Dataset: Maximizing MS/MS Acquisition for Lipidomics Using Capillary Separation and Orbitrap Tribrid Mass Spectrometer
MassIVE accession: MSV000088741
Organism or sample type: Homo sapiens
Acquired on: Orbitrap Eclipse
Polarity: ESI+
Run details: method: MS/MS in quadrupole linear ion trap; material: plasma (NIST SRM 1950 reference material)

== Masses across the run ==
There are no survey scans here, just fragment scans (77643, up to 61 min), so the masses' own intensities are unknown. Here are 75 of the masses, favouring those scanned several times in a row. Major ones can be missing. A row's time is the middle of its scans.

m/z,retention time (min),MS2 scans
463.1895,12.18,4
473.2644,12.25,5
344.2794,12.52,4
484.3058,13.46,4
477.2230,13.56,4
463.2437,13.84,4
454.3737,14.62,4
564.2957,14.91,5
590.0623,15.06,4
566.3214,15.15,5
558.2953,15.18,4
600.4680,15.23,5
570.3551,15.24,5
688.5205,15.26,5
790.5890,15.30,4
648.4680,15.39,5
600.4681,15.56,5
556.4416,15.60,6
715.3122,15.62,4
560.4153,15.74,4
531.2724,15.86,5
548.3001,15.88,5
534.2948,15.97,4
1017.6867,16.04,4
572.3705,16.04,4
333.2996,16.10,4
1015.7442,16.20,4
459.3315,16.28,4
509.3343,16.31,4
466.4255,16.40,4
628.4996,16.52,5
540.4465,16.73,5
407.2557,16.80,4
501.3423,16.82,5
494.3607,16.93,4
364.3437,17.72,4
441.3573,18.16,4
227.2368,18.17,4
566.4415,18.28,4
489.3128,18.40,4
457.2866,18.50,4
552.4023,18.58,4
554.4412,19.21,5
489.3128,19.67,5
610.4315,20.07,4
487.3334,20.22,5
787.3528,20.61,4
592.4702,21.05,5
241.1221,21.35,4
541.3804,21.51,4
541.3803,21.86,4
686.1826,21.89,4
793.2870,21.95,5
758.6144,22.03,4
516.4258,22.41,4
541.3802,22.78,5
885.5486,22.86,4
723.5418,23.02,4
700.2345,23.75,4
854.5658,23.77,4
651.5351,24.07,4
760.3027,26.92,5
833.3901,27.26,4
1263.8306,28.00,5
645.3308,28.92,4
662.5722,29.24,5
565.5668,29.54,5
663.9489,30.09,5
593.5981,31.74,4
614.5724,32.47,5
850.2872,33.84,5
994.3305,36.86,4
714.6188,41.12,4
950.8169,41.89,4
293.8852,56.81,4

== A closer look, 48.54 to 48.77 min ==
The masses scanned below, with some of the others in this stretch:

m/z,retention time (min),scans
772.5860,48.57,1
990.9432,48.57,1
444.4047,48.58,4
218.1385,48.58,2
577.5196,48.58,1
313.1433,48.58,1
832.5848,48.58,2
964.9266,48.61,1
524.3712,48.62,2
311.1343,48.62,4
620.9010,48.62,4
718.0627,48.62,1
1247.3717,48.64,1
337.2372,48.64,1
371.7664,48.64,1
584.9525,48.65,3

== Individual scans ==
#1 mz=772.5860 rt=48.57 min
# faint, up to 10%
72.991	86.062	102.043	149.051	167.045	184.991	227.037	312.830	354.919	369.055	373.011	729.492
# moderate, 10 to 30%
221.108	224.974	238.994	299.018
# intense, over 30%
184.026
Ion formula probably C43H83NO8P+. This scan alone may not settle the call. Some main peaks are unassigned, so the spectrum may be mixed.

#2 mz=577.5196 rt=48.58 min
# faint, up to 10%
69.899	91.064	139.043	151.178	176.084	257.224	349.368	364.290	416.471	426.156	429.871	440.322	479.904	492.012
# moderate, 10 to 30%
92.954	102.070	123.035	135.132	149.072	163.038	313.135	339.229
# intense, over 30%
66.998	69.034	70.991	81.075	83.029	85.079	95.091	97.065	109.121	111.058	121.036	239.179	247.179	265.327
Ion formula probably C37H69O4+. This scan alone may not settle the call.

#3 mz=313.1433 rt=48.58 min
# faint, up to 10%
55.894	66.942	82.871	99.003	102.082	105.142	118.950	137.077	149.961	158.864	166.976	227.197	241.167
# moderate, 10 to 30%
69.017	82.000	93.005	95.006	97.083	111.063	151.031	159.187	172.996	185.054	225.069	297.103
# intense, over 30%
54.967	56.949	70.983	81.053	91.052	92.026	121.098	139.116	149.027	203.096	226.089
Ion formula probably C19H21O4+. Some main peaks are unassigned, so the spectrum may be mixed.

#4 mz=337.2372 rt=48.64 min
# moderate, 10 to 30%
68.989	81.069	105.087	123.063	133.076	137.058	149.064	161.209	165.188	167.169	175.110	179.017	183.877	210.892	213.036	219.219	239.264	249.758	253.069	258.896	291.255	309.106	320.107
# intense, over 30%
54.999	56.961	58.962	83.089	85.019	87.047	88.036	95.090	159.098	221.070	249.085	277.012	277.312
Ion formula probably C20H33O4+. Some main peaks are unassigned, so the spectrum may be mixed.

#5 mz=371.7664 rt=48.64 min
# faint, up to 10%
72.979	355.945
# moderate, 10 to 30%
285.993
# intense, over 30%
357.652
Reads as inorganic or metal-containing ion. Estimated probability 0.65.

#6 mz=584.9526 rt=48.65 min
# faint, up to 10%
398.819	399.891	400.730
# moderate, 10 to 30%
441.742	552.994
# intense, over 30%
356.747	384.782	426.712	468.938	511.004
Reads as inorganic or metal-containing ion. Estimated probability 0.65.

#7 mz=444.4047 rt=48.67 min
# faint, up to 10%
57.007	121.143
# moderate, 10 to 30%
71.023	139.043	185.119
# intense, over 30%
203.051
Composition C26H54NO4+; not identified further. This scan alone may not settle the call.

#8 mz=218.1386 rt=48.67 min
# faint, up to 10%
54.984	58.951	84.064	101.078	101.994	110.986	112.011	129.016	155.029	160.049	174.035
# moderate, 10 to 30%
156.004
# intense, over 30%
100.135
Ion formula probably C10H20NO4+. Some main peaks are unassigned, so the spectrum may be mixed.

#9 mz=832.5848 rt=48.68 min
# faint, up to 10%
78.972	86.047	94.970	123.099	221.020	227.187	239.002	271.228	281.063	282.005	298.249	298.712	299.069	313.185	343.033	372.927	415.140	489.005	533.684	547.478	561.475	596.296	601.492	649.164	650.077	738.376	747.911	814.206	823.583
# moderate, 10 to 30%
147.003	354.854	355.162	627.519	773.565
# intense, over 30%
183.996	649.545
Ion formula probably C48H83NO8P+.

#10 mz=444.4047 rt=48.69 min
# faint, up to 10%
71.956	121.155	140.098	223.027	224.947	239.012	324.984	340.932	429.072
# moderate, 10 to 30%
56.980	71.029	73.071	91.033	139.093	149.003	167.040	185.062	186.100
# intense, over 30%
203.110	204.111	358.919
Composition C26H54NO4+; not identified further. This scan alone may not settle the call. Some main peaks are unassigned, so the spectrum may be mixed.

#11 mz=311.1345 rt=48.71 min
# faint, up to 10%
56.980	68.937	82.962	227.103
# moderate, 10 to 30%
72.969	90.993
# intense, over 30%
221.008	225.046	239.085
Reads as siloxane background ion. This scan alone may not settle the call. Estimated probability 0.93.

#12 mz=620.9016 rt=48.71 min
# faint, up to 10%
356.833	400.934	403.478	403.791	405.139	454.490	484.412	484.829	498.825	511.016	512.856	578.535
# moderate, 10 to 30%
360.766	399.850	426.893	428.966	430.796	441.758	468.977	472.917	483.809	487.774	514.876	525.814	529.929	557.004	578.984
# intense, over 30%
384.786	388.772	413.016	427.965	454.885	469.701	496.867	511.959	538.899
Reads as inorganic or metal-containing ion. Estimated probability 0.65.

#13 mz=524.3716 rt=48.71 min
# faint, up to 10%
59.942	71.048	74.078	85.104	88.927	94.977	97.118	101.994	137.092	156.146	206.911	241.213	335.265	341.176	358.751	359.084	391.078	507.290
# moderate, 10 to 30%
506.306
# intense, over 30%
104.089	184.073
Composition C26H55NO7P+; not identified further. Estimated probability 0.97. Class: Glycerophospholipids.
Peak assignments: 184.073 C5H15NO4P+; 71.048 C4H7O+

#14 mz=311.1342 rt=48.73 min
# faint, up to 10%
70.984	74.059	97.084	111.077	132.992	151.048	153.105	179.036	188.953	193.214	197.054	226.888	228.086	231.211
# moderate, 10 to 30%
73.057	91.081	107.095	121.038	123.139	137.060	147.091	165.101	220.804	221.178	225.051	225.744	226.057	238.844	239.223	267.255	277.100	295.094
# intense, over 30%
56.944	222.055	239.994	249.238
Reads as siloxane background ion. This scan alone may not settle the call. Estimated probability 0.93.

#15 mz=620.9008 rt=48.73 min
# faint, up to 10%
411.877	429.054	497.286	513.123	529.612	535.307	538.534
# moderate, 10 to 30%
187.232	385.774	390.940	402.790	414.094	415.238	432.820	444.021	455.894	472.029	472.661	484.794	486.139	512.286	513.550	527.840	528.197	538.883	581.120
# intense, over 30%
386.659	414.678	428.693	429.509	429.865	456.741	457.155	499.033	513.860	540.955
Reads as inorganic or metal-containing ion. Estimated probability 0.65.

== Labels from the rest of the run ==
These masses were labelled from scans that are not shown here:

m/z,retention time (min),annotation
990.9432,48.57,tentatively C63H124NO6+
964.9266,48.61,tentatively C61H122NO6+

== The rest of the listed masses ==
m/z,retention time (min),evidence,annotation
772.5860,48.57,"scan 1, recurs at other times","tentatively C43H83NO8P+ (the spectrum may be mixed) (perhaps background, or a peak's tail)"
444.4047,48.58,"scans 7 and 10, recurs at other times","probably C26H54NO4+ (perhaps background, or a peak's tail)"
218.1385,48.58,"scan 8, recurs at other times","tentatively C10H20NO4+ (the spectrum may be mixed) (perhaps background, or a peak's tail)"
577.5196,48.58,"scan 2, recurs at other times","tentatively C37H69O4+ (perhaps background, or a peak's tail)"
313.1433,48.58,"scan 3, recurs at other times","tentatively C19H21O4+ (the spectrum may be mixed) (perhaps background, or a peak's tail)"
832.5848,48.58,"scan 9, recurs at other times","tentatively C48H83NO8P+ (perhaps background, or a peak's tail)"
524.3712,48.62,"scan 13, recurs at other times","C26H55NO7P+ (perhaps background, or a peak's tail)"
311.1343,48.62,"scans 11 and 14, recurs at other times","probably a siloxane background ion (perhaps background, or a peak's tail)"
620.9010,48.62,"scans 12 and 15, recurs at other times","probably an inorganic or metal-containing ion (perhaps background, or a peak's tail)"
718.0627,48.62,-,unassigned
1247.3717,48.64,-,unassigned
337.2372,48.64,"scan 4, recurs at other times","tentatively C20H33O4+ (the spectrum may be mixed) (perhaps background, or a peak's tail)"
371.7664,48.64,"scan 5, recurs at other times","probably an inorganic or metal-containing ion (perhaps background, or a peak's tail)"
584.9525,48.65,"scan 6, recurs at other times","probably an inorganic or metal-containing ion (perhaps background, or a peak's tail)"